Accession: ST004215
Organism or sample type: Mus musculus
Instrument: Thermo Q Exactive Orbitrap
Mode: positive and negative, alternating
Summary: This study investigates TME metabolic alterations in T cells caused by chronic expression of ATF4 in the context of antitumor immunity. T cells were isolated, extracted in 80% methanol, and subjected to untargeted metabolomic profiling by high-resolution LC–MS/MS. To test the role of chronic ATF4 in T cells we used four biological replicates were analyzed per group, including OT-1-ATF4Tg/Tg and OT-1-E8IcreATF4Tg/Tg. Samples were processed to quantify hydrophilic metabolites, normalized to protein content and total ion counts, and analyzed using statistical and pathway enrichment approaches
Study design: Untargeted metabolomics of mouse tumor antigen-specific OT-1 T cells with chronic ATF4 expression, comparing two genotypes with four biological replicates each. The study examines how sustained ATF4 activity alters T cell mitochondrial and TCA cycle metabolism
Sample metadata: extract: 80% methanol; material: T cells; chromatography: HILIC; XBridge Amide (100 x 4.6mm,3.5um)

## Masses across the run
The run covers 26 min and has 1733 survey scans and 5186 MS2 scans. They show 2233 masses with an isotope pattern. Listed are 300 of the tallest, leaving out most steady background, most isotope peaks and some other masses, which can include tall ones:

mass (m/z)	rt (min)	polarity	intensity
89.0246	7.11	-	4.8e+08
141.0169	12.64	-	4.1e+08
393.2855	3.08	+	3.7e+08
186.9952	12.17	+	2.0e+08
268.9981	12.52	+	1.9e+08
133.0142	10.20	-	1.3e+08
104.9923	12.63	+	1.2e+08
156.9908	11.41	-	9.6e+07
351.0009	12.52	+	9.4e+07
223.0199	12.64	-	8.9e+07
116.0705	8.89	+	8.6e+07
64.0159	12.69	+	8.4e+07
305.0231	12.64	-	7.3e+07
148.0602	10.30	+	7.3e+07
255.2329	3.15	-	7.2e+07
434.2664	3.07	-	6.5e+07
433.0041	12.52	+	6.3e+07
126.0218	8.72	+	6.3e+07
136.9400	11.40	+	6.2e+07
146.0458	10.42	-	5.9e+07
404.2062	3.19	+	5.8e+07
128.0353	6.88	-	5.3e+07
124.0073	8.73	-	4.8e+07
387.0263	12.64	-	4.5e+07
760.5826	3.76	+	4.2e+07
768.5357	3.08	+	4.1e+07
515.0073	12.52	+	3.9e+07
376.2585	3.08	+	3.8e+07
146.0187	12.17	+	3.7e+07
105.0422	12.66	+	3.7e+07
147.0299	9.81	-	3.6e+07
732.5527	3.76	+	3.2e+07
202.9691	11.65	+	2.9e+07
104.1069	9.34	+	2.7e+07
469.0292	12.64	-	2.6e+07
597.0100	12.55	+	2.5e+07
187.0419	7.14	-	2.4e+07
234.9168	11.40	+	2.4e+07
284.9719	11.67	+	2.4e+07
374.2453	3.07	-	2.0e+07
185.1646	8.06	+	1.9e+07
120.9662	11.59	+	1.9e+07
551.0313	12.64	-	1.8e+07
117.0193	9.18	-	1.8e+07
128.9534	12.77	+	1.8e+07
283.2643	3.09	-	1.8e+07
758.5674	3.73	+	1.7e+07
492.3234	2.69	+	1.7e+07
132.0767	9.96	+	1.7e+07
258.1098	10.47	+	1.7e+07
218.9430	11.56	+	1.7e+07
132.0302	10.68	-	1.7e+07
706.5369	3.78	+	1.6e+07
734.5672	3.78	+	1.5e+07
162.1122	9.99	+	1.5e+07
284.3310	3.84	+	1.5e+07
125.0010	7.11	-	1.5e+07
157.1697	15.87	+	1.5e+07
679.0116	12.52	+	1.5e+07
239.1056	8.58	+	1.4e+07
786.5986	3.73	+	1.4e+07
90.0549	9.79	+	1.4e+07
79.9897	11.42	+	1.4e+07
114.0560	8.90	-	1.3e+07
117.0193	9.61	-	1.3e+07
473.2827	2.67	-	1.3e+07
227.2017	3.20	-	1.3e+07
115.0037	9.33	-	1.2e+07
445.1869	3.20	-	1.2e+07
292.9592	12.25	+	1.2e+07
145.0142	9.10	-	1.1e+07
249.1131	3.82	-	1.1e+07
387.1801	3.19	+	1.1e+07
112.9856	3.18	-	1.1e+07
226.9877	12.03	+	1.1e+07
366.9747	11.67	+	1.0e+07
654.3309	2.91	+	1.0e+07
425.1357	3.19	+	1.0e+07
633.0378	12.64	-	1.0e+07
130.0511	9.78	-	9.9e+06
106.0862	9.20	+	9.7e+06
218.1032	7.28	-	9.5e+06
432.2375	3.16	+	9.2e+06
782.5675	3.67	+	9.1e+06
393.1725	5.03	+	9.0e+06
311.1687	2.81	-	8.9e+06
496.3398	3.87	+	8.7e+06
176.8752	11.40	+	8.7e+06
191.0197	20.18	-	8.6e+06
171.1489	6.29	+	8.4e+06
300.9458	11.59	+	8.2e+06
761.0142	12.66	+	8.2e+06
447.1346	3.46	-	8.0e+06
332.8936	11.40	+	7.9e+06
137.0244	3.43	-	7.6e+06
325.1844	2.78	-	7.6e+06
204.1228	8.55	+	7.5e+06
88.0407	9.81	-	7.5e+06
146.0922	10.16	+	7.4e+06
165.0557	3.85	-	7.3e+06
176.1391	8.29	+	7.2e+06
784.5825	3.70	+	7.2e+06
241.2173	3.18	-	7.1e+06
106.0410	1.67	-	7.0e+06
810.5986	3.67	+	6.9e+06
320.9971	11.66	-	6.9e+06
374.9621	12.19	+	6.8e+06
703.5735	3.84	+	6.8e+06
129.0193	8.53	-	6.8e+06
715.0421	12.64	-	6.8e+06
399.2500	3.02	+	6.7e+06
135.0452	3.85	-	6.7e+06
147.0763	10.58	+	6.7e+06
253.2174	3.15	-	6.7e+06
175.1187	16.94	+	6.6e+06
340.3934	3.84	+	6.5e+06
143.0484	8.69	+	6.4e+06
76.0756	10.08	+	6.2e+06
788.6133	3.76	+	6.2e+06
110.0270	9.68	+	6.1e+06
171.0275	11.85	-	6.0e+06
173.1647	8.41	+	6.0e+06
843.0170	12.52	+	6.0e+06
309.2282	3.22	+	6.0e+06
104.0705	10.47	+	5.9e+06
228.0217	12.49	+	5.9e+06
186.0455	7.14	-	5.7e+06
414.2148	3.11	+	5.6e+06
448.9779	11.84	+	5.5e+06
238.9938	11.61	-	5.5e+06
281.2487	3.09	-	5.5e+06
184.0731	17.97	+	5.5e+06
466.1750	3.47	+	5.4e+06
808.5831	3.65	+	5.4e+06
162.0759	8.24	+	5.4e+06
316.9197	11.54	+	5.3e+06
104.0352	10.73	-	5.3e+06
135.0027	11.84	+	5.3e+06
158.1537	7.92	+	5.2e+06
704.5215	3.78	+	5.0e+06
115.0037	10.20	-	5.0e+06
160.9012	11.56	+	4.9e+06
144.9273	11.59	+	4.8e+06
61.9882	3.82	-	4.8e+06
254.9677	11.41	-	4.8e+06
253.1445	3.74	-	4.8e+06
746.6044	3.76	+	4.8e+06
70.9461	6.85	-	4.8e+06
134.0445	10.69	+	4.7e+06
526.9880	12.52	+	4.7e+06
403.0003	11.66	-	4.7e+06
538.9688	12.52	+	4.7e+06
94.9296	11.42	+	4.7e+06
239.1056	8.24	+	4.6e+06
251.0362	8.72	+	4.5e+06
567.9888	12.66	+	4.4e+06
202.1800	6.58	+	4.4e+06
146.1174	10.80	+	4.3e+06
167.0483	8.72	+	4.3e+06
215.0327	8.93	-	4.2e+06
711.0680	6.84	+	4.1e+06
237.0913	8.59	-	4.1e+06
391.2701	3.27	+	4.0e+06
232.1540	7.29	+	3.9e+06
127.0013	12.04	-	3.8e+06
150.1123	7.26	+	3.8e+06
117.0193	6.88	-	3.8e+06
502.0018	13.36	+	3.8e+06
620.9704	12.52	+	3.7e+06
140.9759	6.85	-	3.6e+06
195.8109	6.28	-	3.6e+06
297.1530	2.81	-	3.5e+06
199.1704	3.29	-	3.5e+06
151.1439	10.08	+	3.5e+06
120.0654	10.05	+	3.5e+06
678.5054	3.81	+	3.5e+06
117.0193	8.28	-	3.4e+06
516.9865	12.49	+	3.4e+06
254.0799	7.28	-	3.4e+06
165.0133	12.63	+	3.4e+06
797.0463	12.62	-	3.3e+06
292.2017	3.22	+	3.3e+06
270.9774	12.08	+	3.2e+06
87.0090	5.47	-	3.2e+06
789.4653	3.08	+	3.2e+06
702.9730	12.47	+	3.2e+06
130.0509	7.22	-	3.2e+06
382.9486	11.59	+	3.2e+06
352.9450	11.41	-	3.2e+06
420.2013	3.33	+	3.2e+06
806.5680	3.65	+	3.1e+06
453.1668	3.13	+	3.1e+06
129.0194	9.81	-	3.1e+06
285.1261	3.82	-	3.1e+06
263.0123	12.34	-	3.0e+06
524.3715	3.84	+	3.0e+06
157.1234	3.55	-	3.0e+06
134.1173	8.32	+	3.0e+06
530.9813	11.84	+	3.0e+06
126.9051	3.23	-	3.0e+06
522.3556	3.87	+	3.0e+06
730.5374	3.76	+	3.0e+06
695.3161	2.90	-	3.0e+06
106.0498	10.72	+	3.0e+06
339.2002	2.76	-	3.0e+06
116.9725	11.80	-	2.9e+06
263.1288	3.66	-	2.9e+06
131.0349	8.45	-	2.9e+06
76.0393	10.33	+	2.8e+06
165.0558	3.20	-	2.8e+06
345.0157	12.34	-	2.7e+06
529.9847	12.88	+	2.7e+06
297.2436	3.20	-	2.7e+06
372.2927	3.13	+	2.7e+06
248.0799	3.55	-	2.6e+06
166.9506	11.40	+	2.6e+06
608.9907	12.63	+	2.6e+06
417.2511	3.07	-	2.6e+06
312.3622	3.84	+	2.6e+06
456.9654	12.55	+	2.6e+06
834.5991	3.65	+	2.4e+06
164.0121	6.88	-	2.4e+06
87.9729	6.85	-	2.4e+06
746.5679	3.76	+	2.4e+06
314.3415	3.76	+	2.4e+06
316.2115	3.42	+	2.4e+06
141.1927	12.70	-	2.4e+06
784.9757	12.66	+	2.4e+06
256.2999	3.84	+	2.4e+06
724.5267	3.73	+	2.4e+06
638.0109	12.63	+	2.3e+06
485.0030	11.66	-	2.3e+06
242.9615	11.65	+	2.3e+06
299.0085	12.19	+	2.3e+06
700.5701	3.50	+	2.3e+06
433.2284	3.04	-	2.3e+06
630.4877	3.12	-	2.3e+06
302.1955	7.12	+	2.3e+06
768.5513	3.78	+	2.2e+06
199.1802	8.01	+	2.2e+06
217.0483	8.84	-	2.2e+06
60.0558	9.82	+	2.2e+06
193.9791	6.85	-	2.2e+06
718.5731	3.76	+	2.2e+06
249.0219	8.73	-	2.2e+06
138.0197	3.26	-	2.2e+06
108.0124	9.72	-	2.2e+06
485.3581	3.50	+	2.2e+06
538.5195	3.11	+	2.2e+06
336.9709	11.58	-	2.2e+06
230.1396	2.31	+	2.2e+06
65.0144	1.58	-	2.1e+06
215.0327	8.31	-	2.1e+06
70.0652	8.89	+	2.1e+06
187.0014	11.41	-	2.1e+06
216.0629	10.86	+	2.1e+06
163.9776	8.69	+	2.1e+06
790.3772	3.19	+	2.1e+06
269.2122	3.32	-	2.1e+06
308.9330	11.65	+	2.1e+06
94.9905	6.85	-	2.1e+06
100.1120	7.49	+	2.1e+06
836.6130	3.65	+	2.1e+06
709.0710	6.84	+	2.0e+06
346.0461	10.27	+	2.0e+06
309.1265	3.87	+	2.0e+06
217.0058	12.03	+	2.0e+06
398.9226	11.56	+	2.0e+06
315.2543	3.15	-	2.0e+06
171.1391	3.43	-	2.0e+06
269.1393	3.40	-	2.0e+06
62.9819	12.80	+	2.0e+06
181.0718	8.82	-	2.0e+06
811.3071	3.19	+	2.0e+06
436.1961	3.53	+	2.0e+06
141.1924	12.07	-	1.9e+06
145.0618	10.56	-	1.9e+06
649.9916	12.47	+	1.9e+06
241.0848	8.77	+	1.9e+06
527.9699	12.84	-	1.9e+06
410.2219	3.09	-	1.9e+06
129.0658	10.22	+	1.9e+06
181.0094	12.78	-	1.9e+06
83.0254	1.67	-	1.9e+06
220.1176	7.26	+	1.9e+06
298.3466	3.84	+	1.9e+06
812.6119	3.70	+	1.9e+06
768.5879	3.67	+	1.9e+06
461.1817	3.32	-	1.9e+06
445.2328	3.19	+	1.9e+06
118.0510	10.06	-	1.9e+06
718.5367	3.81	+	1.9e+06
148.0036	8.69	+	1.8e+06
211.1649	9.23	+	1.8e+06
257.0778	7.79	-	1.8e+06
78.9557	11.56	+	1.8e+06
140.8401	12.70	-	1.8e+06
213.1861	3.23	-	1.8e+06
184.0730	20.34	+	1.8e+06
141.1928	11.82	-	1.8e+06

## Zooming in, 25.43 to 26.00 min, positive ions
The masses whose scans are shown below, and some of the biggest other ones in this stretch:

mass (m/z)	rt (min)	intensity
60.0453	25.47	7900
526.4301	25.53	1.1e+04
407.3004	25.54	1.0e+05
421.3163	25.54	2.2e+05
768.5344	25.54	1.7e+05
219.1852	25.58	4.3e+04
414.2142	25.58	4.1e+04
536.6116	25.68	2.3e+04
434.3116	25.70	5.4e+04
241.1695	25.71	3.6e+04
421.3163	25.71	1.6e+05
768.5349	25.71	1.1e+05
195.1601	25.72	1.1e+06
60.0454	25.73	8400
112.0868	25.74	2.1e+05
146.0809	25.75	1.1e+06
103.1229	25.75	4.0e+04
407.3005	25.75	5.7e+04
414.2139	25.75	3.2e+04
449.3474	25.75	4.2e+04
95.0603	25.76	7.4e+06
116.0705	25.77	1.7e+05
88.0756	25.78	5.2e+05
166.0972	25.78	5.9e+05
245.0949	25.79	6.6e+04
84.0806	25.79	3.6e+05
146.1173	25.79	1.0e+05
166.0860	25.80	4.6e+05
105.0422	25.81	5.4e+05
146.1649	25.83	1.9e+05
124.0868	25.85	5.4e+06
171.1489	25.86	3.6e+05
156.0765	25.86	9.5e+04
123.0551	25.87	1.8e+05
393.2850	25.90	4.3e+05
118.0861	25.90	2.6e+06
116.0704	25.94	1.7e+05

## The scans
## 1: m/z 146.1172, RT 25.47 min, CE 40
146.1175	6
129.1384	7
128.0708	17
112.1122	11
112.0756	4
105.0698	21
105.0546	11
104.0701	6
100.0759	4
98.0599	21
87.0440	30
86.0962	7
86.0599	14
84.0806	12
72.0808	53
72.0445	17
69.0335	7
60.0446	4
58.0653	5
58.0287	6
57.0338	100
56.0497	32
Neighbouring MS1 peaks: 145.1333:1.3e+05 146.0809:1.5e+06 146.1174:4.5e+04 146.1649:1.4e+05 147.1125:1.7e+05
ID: Composition C7H16NO2+; not identified further. (p = 1.00).
Peaks: 56.0497 C3H6N+ loss of C4H10O2; 57.0338 C3H5O+ loss of C4H11NO; 58.0287 C2H4NO+ loss of C5H12O; 58.0653 C3H8N+ loss of C4H8O2; 69.0335 C4H5O+; 72.0445 C3H6NO+ loss of C4H10O; 72.0808 C4H10N+ loss of C3H6O2; 84.0806 C5H10N+ loss of C2H6O2; 86.0599 C4H8NO+ loss of C3H8O; 86.0962 C5H12N+ loss of C2H4O2; 87.0440 C4H7O2+ loss of C3H9N; 98.0599 C5H8NO+; 100.0759 C5H10NO+ loss of C2H6O; 104.0701 C4H10NO2+ loss of C3H6; 146.1175 C7H16NO2+ (precursor)

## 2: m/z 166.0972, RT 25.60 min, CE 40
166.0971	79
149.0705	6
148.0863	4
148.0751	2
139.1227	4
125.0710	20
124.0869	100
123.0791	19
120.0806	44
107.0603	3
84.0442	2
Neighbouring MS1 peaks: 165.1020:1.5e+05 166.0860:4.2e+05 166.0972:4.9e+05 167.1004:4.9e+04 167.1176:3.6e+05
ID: Ion C8H12N3O+, likely [M+H]+ of C8H11N3O; structure open. (p = 0.84).
Peaks: 123.0791 C6H9N3+•; 124.0869 C6H10N3+ loss of C2H2O; 125.0710 C6H9N2O+ loss of C2H3N; 149.0705 C8H9N2O+ loss of NH3; 166.0971 C8H12N3O+ (precursor)

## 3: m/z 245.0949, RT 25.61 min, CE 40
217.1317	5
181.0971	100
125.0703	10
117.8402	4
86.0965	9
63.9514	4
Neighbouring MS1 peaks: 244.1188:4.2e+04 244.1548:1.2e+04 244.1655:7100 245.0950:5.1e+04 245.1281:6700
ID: Ion C10H17N2O3S+, likely [M+H]+ of C10H16N2O3S; structure open. (p = 0.97).
Peaks: 86.0965 C5H12N+; 125.0703 C6H9N2O+; 181.0971 C9H13N2O2+ loss of CH4OS
Chance of each structure for C10H16N2O3S [M+H]+: Cyclo(L-Pro-OMet), C[S+]([O-])CCC1NC(=O)C2CCCN2C1=O (0.30); not listed (0.70)

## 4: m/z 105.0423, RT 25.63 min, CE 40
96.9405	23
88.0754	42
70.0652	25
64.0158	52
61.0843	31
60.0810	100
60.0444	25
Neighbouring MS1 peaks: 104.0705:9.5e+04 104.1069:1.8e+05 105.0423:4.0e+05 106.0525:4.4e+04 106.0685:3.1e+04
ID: Composition C4H6N2Na+; not identified further. Another ion of the same compound would help confirm this.

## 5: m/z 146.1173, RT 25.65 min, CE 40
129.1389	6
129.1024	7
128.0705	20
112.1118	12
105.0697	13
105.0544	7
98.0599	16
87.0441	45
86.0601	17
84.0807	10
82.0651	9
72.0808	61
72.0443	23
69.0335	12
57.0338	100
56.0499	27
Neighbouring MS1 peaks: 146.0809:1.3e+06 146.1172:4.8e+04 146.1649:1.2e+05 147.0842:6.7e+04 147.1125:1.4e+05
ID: Composition C7H16NO2+; not identified further. (p = 1.00).
Peaks: 56.0499 C3H6N+ loss of C4H10O2; 57.0338 C3H5O+ loss of C4H11NO; 69.0335 C4H5O+; 72.0443 C3H6NO+ loss of C4H10O; 72.0808 C4H10N+ loss of C3H6O2; 82.0651 C5H8N+; 84.0807 C5H10N+ loss of C2H6O2; 86.0601 C4H8NO+ loss of C3H8O; 87.0441 C4H7O2+ loss of C3H9N; 98.0599 C5H8NO+

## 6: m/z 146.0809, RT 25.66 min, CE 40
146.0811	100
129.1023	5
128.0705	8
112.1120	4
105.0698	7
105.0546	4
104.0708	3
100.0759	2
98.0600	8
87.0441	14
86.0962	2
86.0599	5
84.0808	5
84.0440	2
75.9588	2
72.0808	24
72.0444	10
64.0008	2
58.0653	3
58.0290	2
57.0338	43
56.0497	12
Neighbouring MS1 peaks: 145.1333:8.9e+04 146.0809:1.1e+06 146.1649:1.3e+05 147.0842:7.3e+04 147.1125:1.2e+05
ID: Ion C6H12NO3+, likely [M+H]+ of C6H11NO3; structure open. (p = 0.85).
Peaks: 56.0497 C3H6N+ loss of C3H6O3; 57.0338 C3H5O+ loss of C3H7NO2; 58.0290 C2H4NO+ loss of C4H8O2; 58.0653 C3H8N+ loss of C3H4O3; 72.0444 C3H6NO+ loss of C3H6O2; 72.0808 C4H10N+ loss of C2H2O3; 84.0440 C4H6NO+ loss of C2H6O2; 84.0808 C5H10N+ loss of CH2O3; 86.0599 C4H8NO+ loss of C2H4O2; 87.0441 C4H7O2+ loss of C2H5NO; 98.0600 C5H8NO+ loss of CH4O2; 100.0759 C5H10NO+ loss of CH2O2; 104.0708 C4H10NO2+ loss of C2H2O; 105.0546 C4H9O3+ loss of C2H3N; 128.0705 C6H10NO2+ loss of H2O; 146.0811 C6H12NO3+ (precursor)

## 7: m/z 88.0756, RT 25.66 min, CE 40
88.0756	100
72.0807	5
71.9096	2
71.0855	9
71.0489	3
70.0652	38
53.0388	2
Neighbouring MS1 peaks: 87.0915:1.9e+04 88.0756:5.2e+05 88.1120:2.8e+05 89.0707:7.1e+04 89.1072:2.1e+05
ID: Composition C4H10NO+; not identified further. May be an in-source fragment. (p = 1.00).
Peaks: 53.0388 C4H5+ loss of H2O + NH3; 70.0652 C4H8N+ loss of H2O; 71.0489 C4H7O+ loss of NH3; 88.0756 C4H10NO+ (precursor)

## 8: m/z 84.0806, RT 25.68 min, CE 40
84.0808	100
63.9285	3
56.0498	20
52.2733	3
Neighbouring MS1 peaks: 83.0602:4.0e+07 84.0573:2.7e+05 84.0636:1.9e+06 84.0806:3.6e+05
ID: Composition C5H10N+; not identified further. This scan alone may not settle the call. (p = 0.98) The spectrum may be mixed.
Peaks: 56.0498 C3H6N+ loss of C2H4; 84.0808 C5H10N+ (precursor)

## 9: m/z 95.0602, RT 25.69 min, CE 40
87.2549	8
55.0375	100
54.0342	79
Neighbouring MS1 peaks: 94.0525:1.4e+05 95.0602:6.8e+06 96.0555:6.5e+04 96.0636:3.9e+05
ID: Composition C5H7N2+; not identified further. Some main peaks are unassigned, so the spectrum may be mixed.

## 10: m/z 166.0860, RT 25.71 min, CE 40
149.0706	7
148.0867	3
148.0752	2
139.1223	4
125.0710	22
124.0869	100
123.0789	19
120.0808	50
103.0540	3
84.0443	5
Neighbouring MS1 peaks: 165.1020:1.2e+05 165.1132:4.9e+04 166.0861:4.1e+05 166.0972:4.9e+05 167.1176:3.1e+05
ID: [M+H]+ of C9H11NO2, probably Phenylalanine, NC(Cc1ccccc1)C(=O)O. The spectrum may be mixed.

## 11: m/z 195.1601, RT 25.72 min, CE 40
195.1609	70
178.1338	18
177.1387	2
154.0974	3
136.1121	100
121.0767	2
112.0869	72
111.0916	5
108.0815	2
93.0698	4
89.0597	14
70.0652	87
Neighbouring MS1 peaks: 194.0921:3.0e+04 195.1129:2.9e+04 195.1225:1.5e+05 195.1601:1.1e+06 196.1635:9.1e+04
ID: Ion C10H19N4+, likely [M+H]+ of C10H18N4; structure open. (p = 0.76).
Peaks: 70.0652 C4H8N+; 93.0698 C7H9+; 111.0916 C6H11N2+ loss of C4H8N2; 112.0869 C5H10N3+ loss of C5H9N; 136.1121 C9H14N+ loss of CH5N3; 178.1338 C10H16N3+ loss of NH3; 195.1609 C10H19N4+ (precursor)

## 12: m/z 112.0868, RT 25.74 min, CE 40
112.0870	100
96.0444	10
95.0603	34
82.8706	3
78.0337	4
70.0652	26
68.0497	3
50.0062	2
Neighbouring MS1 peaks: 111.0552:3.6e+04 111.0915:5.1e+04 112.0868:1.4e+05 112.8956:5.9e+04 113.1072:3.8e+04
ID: Composition C5H10N3+; not identified further. (p = 1.00).
Peaks: 68.0497 C4H6N+ loss of CH4N2; 70.0652 C4H8N+ loss of CH2N2; 95.0603 C5H7N2+ loss of NH3; 112.0870 C5H10N3+ (precursor)

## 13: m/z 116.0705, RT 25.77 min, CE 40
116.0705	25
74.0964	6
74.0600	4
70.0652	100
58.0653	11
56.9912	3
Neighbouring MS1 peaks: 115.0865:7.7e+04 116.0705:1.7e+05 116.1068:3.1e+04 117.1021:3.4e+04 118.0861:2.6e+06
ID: Composition C5H10NO2+; not identified further. May be an in-source fragment. (p = 1.00).
Peaks: 58.0653 C3H8N+ loss of C2H2O2; 70.0652 C4H8N+ loss of CH2O2; 116.0705 C5H10NO2+ (precursor)

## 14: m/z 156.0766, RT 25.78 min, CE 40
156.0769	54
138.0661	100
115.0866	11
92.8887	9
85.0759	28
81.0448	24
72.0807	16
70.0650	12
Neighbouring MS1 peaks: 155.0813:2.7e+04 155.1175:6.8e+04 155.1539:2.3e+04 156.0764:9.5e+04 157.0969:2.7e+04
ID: Ion C6H10N3O2+, likely [M+H]+ of C6H9N3O2; structure open. (p = 0.97). Likely class: Diazines.
Peaks: 70.0650 C4H8N+ loss of C2H2N2O2; 72.0807 C4H10N+ loss of C2N2O2; 81.0448 C4H5N2+ loss of C2H5NO2; 85.0759 C4H9N2+ loss of C2HNO2; 138.0661 C6H8N3O+ loss of H2O; 156.0769 C6H10N3O2+ (precursor)
Chance of each structure for C6H9N3O2 [M+H]+: Bacimethrin, COc1ncc(CO)c(N)n1 (0.06); 5-(hydroxymethyl)-6-(methylamino)-1H-pyrimidin-2-one, CNc1[nH]c(=O)ncc1CO (0.04); 4-amino-5-(hydroxymethyl)-1-methylpyrimidin-2-one, Cn1cc(CO)c(N)nc1=O (0.03); not listed (0.87)

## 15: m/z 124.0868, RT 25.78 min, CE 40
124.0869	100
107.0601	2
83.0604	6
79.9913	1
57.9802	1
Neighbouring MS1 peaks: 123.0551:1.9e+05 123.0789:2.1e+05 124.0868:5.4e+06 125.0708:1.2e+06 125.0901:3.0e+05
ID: Composition C6H10N3+; not identified further. (p = 1.00).
Peaks: 83.0604 C4H7N2+ loss of C2H3N; 107.0601 C6H7N2+ loss of NH3; 124.0869 C6H10N3+ (precursor)

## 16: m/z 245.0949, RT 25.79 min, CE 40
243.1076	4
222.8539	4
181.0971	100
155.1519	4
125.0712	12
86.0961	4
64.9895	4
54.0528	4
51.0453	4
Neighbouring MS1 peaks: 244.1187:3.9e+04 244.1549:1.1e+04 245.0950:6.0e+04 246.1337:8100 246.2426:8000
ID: Ion C10H17N2O3S+, likely [M+H]+ of C10H16N2O3S; structure open. (p = 0.96). Likely class: Carboxylic acids and derivatives.
Peaks: 86.0961 C5H12N+; 125.0712 C6H9N2O+; 181.0971 C9H13N2O2+ loss of CH4OS
Chance of each structure for C10H16N2O3S [M+H]+: Cyclo(L-Pro-OMet), C[S+]([O-])CCC1NC(=O)C2CCCN2C1=O (0.30); not listed (0.70)

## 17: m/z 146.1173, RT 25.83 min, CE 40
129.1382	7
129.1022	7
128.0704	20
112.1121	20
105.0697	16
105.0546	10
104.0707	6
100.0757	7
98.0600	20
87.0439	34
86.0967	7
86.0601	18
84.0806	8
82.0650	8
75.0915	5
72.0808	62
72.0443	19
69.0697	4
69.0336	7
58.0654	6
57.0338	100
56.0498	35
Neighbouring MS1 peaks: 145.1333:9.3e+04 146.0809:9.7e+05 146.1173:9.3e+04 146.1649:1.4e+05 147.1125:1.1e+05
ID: Composition C7H16NO2+; not identified further. (p = 1.00).
Peaks: 56.0498 C3H6N+ loss of C4H10O2; 57.0338 C3H5O+ loss of C4H11NO; 58.0654 C3H8N+ loss of C4H8O2; 69.0336 C4H5O+; 69.0697 C5H9+ loss of C2H7NO2; 72.0443 C3H6NO+ loss of C4H10O; 72.0808 C4H10N+ loss of C3H6O2; 82.0650 C5H8N+; 84.0806 C5H10N+ loss of C2H6O2; 86.0601 C4H8NO+ loss of C3H8O; 86.0967 C5H12N+ loss of C2H4O2; 87.0439 C4H7O2+ loss of C3H9N; 98.0600 C5H8NO+; 100.0757 C5H10NO+ loss of C2H6O; 104.0707 C4H10NO2+ loss of C3H6

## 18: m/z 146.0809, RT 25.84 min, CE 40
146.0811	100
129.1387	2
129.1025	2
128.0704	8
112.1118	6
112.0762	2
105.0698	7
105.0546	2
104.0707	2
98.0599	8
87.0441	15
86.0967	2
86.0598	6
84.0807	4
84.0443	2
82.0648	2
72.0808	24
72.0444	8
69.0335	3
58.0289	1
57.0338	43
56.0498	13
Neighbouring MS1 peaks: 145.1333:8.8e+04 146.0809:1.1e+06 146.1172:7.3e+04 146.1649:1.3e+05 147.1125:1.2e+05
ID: Ion C6H12NO3+, likely [M+H]+ of C6H11NO3; structure open. (p = 0.85).
Peaks: 56.0498 C3H6N+ loss of C3H6O3; 57.0338 C3H5O+ loss of C3H7NO2; 69.0335 C4H5O+ loss of C2H7NO2; 72.0444 C3H6NO+ loss of C3H6O2; 72.0808 C4H10N+ loss of C2H2O3; 84.0443 C4H6NO+ loss of C2H6O2; 84.0807 C5H10N+ loss of CH2O3; 86.0598 C4H8NO+ loss of C2H4O2; 87.0441 C4H7O2+ loss of C2H5NO; 98.0599 C5H8NO+ loss of CH4O2; 104.0707 C4H10NO2+ loss of C2H2O; 105.0546 C4H9O3+ loss of C2H3N; 128.0704 C6H10NO2+ loss of H2O; 146.0811 C6H12NO3+ (precursor)

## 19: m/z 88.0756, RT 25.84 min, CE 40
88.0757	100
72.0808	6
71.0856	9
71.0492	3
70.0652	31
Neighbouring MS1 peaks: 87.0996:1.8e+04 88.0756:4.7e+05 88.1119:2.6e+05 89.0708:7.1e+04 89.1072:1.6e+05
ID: Composition C4H10NO+; not identified further. May be an in-source fragment. (p = 1.00).
Peaks: 70.0652 C4H8N+ loss of H2O; 71.0492 C4H7O+ loss of NH3; 88.0757 C4H10NO+ (precursor)

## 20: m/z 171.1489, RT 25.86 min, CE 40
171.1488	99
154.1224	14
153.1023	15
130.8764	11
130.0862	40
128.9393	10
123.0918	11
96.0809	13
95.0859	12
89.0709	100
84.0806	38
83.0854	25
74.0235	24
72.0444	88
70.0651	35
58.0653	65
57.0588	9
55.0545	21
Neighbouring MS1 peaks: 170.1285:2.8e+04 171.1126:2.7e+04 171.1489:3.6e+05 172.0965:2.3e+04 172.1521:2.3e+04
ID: Ion C9H19N2O+, likely [M+H]+ of C9H18N2O; structure open. (p = 0.78).
Peaks: 55.0545 C4H7+; 58.0653 C3H8N+; 70.0651 C4H8N+; 72.0444 C3H6NO+ loss of C6H13N; 83.0854 C6H11+ loss of C3H8N2O; 84.0806 C5H10N+ loss of C4H9NO; 89.0709 C3H9N2O+ loss of C6H10; 95.0859 C7H11+ loss of C2H8N2O; 96.0809 C6H10N+ loss of C3H9NO; 123.0918 C7H11N2+; 154.1224 C9H16NO+ loss of NH3; 171.1488 C9H19N2O+ (precursor)
Chance of each structure for C9H18N2O [M+H]+: 3-Cyclohexyl-1,1-dimethylurea, CN(C)C(=O)NC1CCCCC1 (0.31); not listed (0.69)

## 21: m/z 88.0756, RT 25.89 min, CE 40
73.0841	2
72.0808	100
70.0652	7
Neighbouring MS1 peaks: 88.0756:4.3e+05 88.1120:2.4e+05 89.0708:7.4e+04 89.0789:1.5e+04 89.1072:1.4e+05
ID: Composition C4H10NO+; not identified further.

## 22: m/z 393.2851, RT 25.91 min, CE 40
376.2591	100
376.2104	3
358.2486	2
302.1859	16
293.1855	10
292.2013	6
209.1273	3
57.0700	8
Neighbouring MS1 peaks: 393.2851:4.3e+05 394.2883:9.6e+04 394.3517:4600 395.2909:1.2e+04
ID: [M+NH4]+ of C21H33N3O3; best candidate, uncertain: CC(C)(C)C(=O)Nc1cc(NC(=O)C(C)(C)C)cc(NC(=O)C(C)(C)C)c1. (p = 0.64). Likely class: Benzene and substituted derivatives.
Peaks: 57.0700 C4H9+; 292.2013 C16H26N3O2+; 293.1855 C16H25N2O3+; 376.2591 C21H34N3O3+ loss of NH3
Chance of each structure for C21H33N3O3 [M+NH4]+: CC(C)(C)C(=O)Nc1cc(NC(=O)C(C)(C)C)cc(NC(=O)C(C)(C)C)c1 (0.64); N-[3,5-bis(2-methylbutanoylamino)phenyl]-2-methylbutanamide, CCC(C)C(=O)Nc1cc(NC(=O)C(C)CC)cc(NC(=O)C(C)CC)c1 (0.05); not listed (0.31)

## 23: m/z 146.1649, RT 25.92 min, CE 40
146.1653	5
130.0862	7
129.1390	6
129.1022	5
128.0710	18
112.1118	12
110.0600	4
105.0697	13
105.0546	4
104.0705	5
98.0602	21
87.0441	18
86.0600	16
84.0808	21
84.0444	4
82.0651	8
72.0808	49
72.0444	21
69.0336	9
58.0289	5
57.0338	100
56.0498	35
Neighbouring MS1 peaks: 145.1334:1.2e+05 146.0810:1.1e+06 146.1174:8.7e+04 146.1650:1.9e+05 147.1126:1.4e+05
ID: Composition C7H20N3+; not identified further. The spectrum may be mixed.

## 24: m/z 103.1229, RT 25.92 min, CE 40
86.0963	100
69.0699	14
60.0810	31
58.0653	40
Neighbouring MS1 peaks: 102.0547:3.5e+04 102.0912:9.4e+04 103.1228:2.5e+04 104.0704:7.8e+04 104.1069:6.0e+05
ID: [M+H]+ of C5H14N2, probably Cadaverine, NCCCCCN. (p = 0.73). Likely class: Organonitrogen compounds.
Peaks: 58.0653 C3H8N+ loss of C2H7N; 60.0810 C3H10N+ loss of C2H5N; 86.0963 C5H12N+ loss of NH3
Chance of each structure for C5H14N2 [M+H]+: Cadaverine, NCCCCCN (0.73); not listed (0.27)

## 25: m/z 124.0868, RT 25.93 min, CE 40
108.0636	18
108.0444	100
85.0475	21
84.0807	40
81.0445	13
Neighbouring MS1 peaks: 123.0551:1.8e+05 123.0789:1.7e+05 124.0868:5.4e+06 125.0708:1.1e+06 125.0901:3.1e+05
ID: Tentative composition C6H10N3+. Some main peaks are unassigned, so the spectrum may be mixed.

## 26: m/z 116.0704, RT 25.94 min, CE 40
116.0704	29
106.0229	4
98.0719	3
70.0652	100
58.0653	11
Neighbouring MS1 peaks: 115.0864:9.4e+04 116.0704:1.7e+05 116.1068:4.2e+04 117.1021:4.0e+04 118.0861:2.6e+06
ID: Composition C5H10NO2+; not identified further. (p = 1.00). Likely class: Carboxylic acids and derivatives. May be an in-source fragment.
Peaks: 58.0653 C3H8N+ loss of C2H2O2; 70.0652 C4H8N+ loss of CH2O2; 116.0704 C5H10NO2+ (precursor)

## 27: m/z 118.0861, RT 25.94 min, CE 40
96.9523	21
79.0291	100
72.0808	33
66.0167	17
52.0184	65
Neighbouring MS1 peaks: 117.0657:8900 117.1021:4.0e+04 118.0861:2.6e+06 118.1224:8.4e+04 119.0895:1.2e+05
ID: Composition C5H12NO2+; not identified further. Some main peaks are unassigned, so the spectrum may be mixed.

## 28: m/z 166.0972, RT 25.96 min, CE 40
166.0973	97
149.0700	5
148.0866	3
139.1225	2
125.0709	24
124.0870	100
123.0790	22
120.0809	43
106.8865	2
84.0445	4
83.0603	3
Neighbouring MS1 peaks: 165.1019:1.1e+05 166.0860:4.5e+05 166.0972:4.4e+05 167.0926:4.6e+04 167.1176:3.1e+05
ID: Ion C8H12N3O+, likely [M+H]+ of C8H11N3O; structure open. (p = 0.84) The spectrum may be mixed.
Peaks: 123.0790 C6H9N3+•; 124.0870 C6H10N3+ loss of C2H2O; 125.0709 C6H9N2O+ loss of C2H3N; 149.0700 C8H9N2O+ loss of NH3; 166.0973 C8H12N3O+ (precursor)

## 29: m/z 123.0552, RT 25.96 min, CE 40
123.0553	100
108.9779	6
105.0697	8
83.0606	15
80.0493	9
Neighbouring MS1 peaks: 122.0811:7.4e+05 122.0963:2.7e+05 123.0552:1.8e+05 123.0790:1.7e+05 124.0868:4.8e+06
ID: Ion C6H7N2O+, likely [M+H]+ of C6H6N2O; structure open. (p = 0.81) The spectrum may be mixed.
Peaks: 80.0493 C5H6N+ loss of HNCO; 123.0553 C6H7N2O+ (precursor)
Chance of each structure for C6H6N2O [M+H]+: Nicotinamide, NC(=O)c1cccnc1 (0.48); 5H-imidazo[2,1-b][1,3]oxazine, C1=COc2nccn2C1 (0.21); Isonicotinamide, NC(=O)c1ccncc1 (0.11); not listed (0.20)

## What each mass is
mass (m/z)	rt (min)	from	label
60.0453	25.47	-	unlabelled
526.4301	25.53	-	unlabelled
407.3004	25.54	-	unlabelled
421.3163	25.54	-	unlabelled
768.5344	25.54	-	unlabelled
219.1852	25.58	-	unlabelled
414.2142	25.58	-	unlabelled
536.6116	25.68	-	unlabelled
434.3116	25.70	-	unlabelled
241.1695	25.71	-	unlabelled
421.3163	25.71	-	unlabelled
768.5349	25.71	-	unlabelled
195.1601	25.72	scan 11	probably C10H18N4 [M+H]+
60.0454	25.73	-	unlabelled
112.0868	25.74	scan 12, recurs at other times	C5H10N3+ (perhaps background, or a peak's tail)
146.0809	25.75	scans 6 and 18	probably C6H11NO3 [M+H]+
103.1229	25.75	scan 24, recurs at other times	likely Cadaverine, C5H14N2 [M+H]+ (perhaps background, or a peak's tail)
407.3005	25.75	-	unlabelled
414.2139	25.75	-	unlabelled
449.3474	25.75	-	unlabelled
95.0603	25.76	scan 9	probably C5H7N2+ (the spectrum may be mixed)
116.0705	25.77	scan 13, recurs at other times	C5H10NO2+ (perhaps background, or a peak's tail)
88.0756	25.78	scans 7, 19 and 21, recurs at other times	C4H10NO+ (perhaps background, or a peak's tail)
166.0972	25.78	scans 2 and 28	probably C8H11N3O [M+H]+
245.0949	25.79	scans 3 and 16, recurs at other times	probably C10H16N2O3S [M+H]+ (perhaps background, or a peak's tail)
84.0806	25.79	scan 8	probably C5H10N+ (the spectrum may be mixed)
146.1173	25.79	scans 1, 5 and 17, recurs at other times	C7H16NO2+ (perhaps background, or a peak's tail)
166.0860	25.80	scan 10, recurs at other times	likely Phenylalanine, C9H11NO2 [M+H]+ (the spectrum may be mixed) (perhaps background, or a peak's tail)
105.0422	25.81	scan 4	probably C4H6N2Na+
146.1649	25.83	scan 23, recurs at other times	probably C7H20N3+ (the spectrum may be mixed) (perhaps background, or a peak's tail)
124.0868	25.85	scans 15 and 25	C6H10N3+
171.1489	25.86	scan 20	probably C9H18N2O [M+H]+
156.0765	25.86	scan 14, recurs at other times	probably C6H9N3O2 [M+H]+ (perhaps background, or a peak's tail)
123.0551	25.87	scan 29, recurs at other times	probably C6H6N2O [M+H]+ (the spectrum may be mixed) (perhaps background, or a peak's tail)
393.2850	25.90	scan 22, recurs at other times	tentatively CC(C)(C)C(=O)Nc1cc(NC(=O)C(C)(C)C)cc(NC(=O)C(C)(C)C)c1, C21H33N3O3 [M+NH4]+, usually a lab contaminant (perhaps background, or a peak's tail)
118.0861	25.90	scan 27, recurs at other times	probably C5H12NO2+ (the spectrum may be mixed) (perhaps background, or a peak's tail)
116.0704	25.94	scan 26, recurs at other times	C5H10NO2+ (perhaps background, or a peak's tail)